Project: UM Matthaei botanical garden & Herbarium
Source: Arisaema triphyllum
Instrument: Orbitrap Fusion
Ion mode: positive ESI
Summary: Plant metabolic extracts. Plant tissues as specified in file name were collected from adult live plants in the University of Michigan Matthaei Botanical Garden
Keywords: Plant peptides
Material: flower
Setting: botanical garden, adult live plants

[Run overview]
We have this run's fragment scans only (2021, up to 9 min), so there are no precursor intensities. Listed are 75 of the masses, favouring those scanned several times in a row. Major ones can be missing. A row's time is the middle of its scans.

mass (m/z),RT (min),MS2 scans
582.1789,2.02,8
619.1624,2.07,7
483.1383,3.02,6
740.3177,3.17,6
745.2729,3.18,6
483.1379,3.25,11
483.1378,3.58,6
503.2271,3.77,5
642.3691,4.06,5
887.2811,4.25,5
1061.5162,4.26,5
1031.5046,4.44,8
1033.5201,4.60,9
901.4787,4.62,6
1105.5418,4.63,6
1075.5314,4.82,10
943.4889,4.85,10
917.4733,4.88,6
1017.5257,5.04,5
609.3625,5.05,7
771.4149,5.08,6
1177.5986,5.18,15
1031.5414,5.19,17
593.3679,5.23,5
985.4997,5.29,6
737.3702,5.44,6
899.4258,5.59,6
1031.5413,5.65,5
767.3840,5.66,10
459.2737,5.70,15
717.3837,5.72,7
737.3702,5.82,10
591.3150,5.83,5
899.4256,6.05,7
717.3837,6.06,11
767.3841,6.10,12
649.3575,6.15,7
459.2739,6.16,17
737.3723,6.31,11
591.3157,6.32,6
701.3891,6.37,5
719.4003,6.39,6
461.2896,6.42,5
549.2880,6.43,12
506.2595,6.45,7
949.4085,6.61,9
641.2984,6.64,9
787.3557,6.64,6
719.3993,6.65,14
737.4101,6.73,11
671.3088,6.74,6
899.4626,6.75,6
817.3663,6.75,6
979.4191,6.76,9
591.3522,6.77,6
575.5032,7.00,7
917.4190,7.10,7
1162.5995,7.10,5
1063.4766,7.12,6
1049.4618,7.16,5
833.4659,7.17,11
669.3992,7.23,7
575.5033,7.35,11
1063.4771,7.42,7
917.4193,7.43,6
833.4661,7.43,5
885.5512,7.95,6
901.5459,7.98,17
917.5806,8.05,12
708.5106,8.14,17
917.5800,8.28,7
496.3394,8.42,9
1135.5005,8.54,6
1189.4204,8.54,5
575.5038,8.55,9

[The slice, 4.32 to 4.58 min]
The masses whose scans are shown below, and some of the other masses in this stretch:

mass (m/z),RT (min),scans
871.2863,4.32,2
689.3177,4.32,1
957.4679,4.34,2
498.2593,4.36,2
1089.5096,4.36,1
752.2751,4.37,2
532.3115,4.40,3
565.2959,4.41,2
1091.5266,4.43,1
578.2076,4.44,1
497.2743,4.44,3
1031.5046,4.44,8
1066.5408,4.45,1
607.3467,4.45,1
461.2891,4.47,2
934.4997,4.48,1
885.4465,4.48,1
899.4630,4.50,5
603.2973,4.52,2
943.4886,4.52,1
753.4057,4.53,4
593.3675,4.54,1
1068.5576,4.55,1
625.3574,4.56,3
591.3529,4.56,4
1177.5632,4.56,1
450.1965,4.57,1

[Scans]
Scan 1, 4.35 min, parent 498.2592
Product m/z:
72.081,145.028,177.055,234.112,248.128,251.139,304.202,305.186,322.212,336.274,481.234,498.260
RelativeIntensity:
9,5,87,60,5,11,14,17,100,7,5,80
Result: C27H35N3O6, [M+H]+: Di-feruloyl-spermidine or an isomer (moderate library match). COc1cc(C=CC(=O)NCCCCNCCCNC(=O)C=Cc2ccc(O)c(OC)c2)ccc1O. Belongs to Benzenoids / Phenols.
Peak assignments:
  m/z 498.260 C27H36N3O6+ precursor
  m/z 322.212 C17H28N3O3+
  m/z 305.186 C17H25N2O3+
  m/z 234.112 C13H16NO3+
  m/z 177.055 C10H9O3+
  m/z 145.028 C9H5O2+

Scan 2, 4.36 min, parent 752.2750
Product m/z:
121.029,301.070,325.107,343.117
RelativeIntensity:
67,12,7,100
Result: Formula candidates: C35H46NO17+, score 0.84. Top candidate: [M+NH4]+ of C35H42O17. If C35H46NO17+: fragment formulas: 343.117 C19H19O6+, 325.107 C19H17O5+, 301.070 C16H13O6+, 121.029 C7H5O2+.

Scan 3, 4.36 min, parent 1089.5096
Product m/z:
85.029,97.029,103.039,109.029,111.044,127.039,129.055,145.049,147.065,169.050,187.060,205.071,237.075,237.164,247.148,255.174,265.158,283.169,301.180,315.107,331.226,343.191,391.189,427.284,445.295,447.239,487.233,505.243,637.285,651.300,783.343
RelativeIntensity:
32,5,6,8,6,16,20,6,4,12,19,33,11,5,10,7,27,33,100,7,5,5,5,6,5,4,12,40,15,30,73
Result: Ion formula probably C52H81O24+. Likely class: Steroids and steroid derivatives.
Peak assignments:
  m/z 783.343 C38H55O17+
  m/z 651.300 C33H47O13+
  m/z 637.285 C32H45O13+
  m/z 505.243 C27H37O9+
  m/z 487.233 C27H35O8+
  m/z 447.239 C25H35O7+
  m/z 445.295 C27H41O5+
  m/z 427.284 C27H39O4+
  m/z 391.189 C25H27O4+
  m/z 343.191 C21H27O4+
  m/z 331.226 C21H31O3+
  m/z 315.107 C14H19O8+
  m/z 301.180 C19H25O3+
  m/z 283.169 C19H23O2+
  m/z 265.158 C19H21O+
  m/z 255.174 C18H23O+
  m/z 247.148 C19H19+
  m/z 237.164 C18H21+
  m/z 237.075 C12H13O5+
  m/z 205.071 C8H13O6+
  m/z 187.060 C8H11O5+
  m/z 169.050 C8H9O4+
  m/z 147.065 C6H11O4+
  m/z 111.044 C6H7O2+
  m/z 109.029 C6H5O2+
  m/z 103.039 C4H7O3+
  m/z 97.029 C5H5O2+
  m/z 85.029 C4H5O2+

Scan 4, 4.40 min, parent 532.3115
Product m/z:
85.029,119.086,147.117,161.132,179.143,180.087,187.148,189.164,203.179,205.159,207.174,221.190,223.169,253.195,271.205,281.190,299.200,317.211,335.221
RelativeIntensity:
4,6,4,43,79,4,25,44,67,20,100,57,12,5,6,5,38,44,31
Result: Likely formula C26H42O10 ([M+NH4]+, ion C26H46NO10+).
Peak assignments:
  m/z 335.221 C20H31O4+
  m/z 281.190 C20H25O+
  m/z 271.205 C19H27O+
  m/z 253.195 C19H25+
  m/z 223.169 C14H23O2+
  m/z 221.190 C15H25O+
  m/z 207.174 C14H23O+
  m/z 205.159 C14H21O+
  m/z 203.179 C15H23+
  m/z 189.164 C14H21+
  m/z 187.148 C14H19+
  m/z 180.087 C6H14NO5+
  m/z 179.143 C12H19O+
  m/z 161.132 C12H17+
  m/z 147.117 C11H15+
  m/z 119.086 C9H11+
  m/z 85.029 C4H5O2+

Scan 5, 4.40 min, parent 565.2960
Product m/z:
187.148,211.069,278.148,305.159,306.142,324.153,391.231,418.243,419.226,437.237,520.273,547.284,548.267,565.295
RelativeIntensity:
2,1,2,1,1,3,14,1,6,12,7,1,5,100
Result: Ion formula probably C25H45N2O12+. Another ion of the same compound would help confirm this.

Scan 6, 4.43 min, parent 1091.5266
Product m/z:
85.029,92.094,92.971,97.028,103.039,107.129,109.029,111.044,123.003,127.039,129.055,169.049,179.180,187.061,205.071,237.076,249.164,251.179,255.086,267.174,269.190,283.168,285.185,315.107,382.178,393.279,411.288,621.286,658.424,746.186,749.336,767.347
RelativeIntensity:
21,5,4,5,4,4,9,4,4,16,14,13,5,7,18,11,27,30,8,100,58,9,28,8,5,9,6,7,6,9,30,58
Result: Ion formula probably C52H83O24+.
Peak assignments:
  m/z 767.347 C38H55O16+
  m/z 411.288 C27H39O3+
  m/z 393.279 C27H37O2+
  m/z 315.107 C14H19O8+
  m/z 285.185 C19H25O2+
  m/z 267.174 C19H23O+
  m/z 255.086 C12H15O6+
  m/z 249.164 C19H21+
  m/z 237.076 C12H13O5+
  m/z 205.071 C8H13O6+
  m/z 187.061 C8H11O5+
  m/z 179.180 C13H23+
  m/z 169.049 C8H9O4+
  m/z 111.044 C6H7O2+
  m/z 109.029 C6H5O2+
  m/z 103.039 C4H7O3+
  m/z 97.028 C5H5O2+
  m/z 85.029 C4H5O2+

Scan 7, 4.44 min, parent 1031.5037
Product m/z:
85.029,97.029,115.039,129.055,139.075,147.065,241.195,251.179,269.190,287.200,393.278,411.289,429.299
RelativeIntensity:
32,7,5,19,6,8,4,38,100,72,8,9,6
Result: [M+H-H2O]+ of C50H80O23; a weak lead is Ruscoside, C=C(CCC1(O)OC2CC3C4CC=C5CC(OC6OCC(O)C(O)C6OC6OC(C)C(O)C(OC7OC(CO)C(O)C(O)C7O)C6O)CC(O)C5(C)C4CCC3(C)C2C1C)COC1OC(CO)C(O)C(O)C1O or something close to it. Likely class: Steroids and steroid derivatives.
Peak assignments:
  m/z 429.299 C27H41O4+
  m/z 411.289 C27H39O3+
  m/z 393.278 C27H37O2+
  m/z 241.195 C18H25+
  m/z 147.065 C6H11O4+
  m/z 139.075 C8H11O2+
  m/z 115.039 C5H7O3+
  m/z 97.029 C5H5O2+
  m/z 85.029 C4H5O2+

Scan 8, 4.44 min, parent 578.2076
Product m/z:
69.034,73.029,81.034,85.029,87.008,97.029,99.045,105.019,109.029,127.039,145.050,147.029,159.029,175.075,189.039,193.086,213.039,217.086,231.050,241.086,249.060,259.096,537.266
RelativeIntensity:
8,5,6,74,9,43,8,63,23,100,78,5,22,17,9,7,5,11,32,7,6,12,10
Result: Likely formula C24H32O15 ([M+NH4]+, ion C24H36NO15+).
Peak assignments:
  m/z 259.096 C15H15O4+
  m/z 249.060 C9H13O8+
  m/z 241.086 C15H13O3+
  m/z 231.050 C9H11O7+
  m/z 217.086 C13H13O3+
  m/z 213.039 C9H9O6+
  m/z 193.086 C11H13O3+
  m/z 189.039 C7H9O6+
  m/z 175.075 C11H11O2+
  m/z 159.029 C6H7O5+
  m/z 147.029 C5H7O5+
  m/z 109.029 C6H5O2+
  m/z 105.019 C3H5O4+
  m/z 99.045 C5H7O2+
  m/z 97.029 C5H5O2+
  m/z 87.008 C3H3O3+
  m/z 85.029 C4H5O2+
  m/z 81.034 C5H5O+
  m/z 73.029 C3H5O2+
  m/z 69.034 C4H5O+

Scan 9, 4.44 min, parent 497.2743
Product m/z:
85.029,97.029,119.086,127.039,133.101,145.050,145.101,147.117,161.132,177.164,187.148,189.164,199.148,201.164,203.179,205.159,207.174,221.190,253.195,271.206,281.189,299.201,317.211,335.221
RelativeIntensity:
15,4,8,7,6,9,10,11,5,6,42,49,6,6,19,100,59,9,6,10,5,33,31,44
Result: Comes out with scan 4, and together they fit one molecule, C26H42O10, as [M+NH4]+ there and [M+H-H2O]+ here. The ion is then C26H41O9+.
Peak assignments:
  m/z 335.221 C20H31O4+
  m/z 317.211 C20H29O3+
  m/z 299.201 C20H27O2+
  m/z 271.206 C19H27O+
  m/z 253.195 C19H25+
  m/z 221.190 C15H25O+
  m/z 207.174 C14H23O+
  m/z 205.159 C14H21O+
  m/z 203.179 C15H23+
  m/z 201.164 C15H21+
  m/z 199.148 C15H19+
  m/z 189.164 C14H21+
  m/z 187.148 C14H19+
  m/z 177.164 C13H21+
  m/z 161.132 C12H17+
  m/z 147.117 C11H15+
  m/z 145.101 C11H13+
  m/z 133.101 C10H13+
  m/z 119.086 C9H11+
  m/z 97.029 C5H5O2+
  m/z 85.029 C4H5O2+

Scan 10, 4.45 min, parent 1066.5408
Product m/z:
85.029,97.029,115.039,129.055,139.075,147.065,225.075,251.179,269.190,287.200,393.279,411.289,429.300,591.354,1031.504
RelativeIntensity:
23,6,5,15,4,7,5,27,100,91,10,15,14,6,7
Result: Elutes with scan 7, and together they fit one molecule, C50H80O23, as [M+H-H2O]+ there and [M+NH4]+ here. Going by this scan only: [M+NH4]+ of C50H80O23; a weak lead is C=C(CCC1(O)OC2CC3C4CC=C5CC(O)CC(OC6OCC(O)C(O)C6OC6OC(C)C(O)C(OC7OC(CO)C(O)C(O)C7O)C6O)C5(C)C4CCC3(C)C2C1C)COC1OC(CO)C(O)C(O)C1O or something close to it. Likely class: Steroids and steroid derivatives.
Peak assignments:
  m/z 1031.504 C50H79O22+ (H2O + NH3 lost)
  m/z 591.354 C33H51O9+
  m/z 429.300 C27H41O4+
  m/z 411.289 C27H39O3+
  m/z 393.279 C27H37O2+
  m/z 225.075 C11H13O5+
  m/z 147.065 C6H11O4+
  m/z 139.075 C8H11O2+
  m/z 115.039 C5H7O3+
  m/z 97.029 C5H5O2+
  m/z 85.029 C4H5O2+

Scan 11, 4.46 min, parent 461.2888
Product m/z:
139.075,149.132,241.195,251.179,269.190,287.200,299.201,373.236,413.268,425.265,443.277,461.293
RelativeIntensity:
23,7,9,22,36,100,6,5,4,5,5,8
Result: The ion is C27H41O6+. Likely class: Steroids and steroid derivatives.
Peak assignments:
  m/z 461.293 C27H41O6+ precursor
  m/z 413.268 C26H37O4+ (CH4O2 lost)
  m/z 373.236 C23H33O4+ (C4H8O2 lost)
  m/z 299.201 C20H27O2+
  m/z 241.195 C18H25+
  m/z 149.132 C11H17+
  m/z 139.075 C8H11O2+

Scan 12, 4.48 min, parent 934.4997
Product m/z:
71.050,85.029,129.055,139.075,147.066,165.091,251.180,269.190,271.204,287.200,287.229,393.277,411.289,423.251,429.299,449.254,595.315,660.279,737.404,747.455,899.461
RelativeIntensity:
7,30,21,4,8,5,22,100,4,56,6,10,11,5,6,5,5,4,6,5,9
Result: Likely formula C45H72O19 ([M+NH4]+, ion C45H76NO19+).
Peak assignments:
  m/z 899.461 C45H71O18+ (H2O + NH3 lost)
  m/z 595.315 C24H51O16+
  m/z 449.254 C25H37O7+
  m/z 429.299 C27H41O4+
  m/z 411.289 C27H39O3+
  m/z 165.091 C10H13O2+
  m/z 147.066 C6H11O4+
  m/z 139.075 C8H11O2+
  m/z 85.029 C4H5O2+
  m/z 71.050 C4H7O+

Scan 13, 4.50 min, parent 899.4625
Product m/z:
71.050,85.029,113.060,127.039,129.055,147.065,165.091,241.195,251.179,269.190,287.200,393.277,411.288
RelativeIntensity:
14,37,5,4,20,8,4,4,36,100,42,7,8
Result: Appears at about the same time as scan 12, and the two masses fit one molecule, C45H72O19, as [M+NH4]+ there and [M+H-H2O]+ here. The ion is then C45H71O18+.
Peak assignments:
  m/z 411.288 C27H39O3+
  m/z 241.195 C18H25+
  m/z 165.091 C10H13O2+
  m/z 147.065 C6H11O4+
  m/z 113.060 C6H9O2+
  m/z 85.029 C4H5O2+
  m/z 71.050 C4H7O+

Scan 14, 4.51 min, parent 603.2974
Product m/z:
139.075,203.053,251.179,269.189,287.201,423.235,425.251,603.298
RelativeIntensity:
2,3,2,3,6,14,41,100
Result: Likely formula C27H48O13 ([M+Na]+, ion C27H48NaO13+).
Peak assignments:
  m/z 603.298 C27H48NaO13+ precursor
  m/z 425.251 C21H38NaO7+
  m/z 423.235 C21H36NaO7+
  m/z 203.053 C6H12NaO6+
  m/z 139.075 C8H11O2+
Chance of each structure for C27H48O13 [M+Na]+:
  C=CC(C)(CCC=C(C)CCC(OC1OC(CO)C(O)C(O)C1O)C(C)(C)O)OC1OC(CO)C(O)C(O)C1O (in silico): 0.13
  C=CC(C)(CCC=C(C)CCC(O)C(C)(C)OC1OC(CO)C(O)C(O)C1O)OC1OC(CO)C(O)C(O)C1O (in silico): 0.05
  none of these: 0.82

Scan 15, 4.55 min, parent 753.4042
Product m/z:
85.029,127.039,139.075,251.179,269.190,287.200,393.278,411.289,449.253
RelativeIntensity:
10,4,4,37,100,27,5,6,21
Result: The ion is C39H61O14+. Likely class: Steroids and steroid derivatives.
Peak assignments:
  m/z 449.253 C25H37O7+
  m/z 411.289 C27H39O3+
  m/z 393.278 C27H37O2+
  m/z 139.075 C8H11O2+
  m/z 85.029 C4H5O2+

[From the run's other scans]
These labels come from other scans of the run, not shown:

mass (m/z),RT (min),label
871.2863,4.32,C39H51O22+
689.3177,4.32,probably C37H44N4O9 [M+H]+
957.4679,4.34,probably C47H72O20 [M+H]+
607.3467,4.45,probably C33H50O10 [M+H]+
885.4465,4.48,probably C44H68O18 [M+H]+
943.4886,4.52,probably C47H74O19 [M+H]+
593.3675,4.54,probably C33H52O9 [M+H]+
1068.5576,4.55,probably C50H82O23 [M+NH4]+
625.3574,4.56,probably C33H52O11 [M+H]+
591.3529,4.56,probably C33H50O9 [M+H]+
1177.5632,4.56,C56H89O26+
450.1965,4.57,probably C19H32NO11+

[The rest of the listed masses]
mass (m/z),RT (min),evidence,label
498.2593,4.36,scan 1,"tentatively Di-feruloyl-spermidine or an isomer, C27H35N3O6 [M+H]+"
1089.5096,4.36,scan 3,tentatively C52H81O24+
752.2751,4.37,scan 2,unlabelled
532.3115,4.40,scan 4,probably C26H42O10 [M+NH4]+
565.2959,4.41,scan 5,tentatively C25H45N2O12+
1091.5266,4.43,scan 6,tentatively C52H83O24+
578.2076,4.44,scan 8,probably C24H32O15 [M+NH4]+
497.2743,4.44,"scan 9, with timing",probably [M+H-H2O]+ of the molecule that gives 532.3115 (C26H42O10)
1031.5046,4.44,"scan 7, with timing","tentatively Ruscoside or an isomer, C50H80O23 [M+H-H2O]+, though it may just be [M+H-H2O]+ of the molecule that gives 1066.5408 (C50H80O23)"
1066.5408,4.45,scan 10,"tentatively C=C(CCC1(O)OC2CC3C4CC=C5CC(O)CC(OC6OCC(O)C(O)C6OC6OC(C)C(O)C(OC7OC(CO)C(O)C(O)C7O)C6O)C5(C)C4CCC3(C)C2C1C)COC1OC(CO)C(O)C(O)C1O or an isomer, C50H80O23 [M+NH4]+"
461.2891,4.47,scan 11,C27H41O6+
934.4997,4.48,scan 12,probably C45H72O19 [M+NH4]+
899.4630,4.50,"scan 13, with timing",probably [M+H-H2O]+ of the molecule that gives 934.4997 (C45H72O19)
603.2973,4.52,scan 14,probably C27H48O13 [M+Na]+
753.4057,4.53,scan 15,C39H61O14+

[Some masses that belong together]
- At 4.40 min, 2 masses probably come from one molecule, C26H42O10: 532.3115 [M+NH4]+ and 497.2743 [M+H-H2O]+.
- At 4.48 min, 2 masses probably come from one molecule, C45H72O19: 934.4997 [M+NH4]+ and 899.4630 [M+H-H2O]+.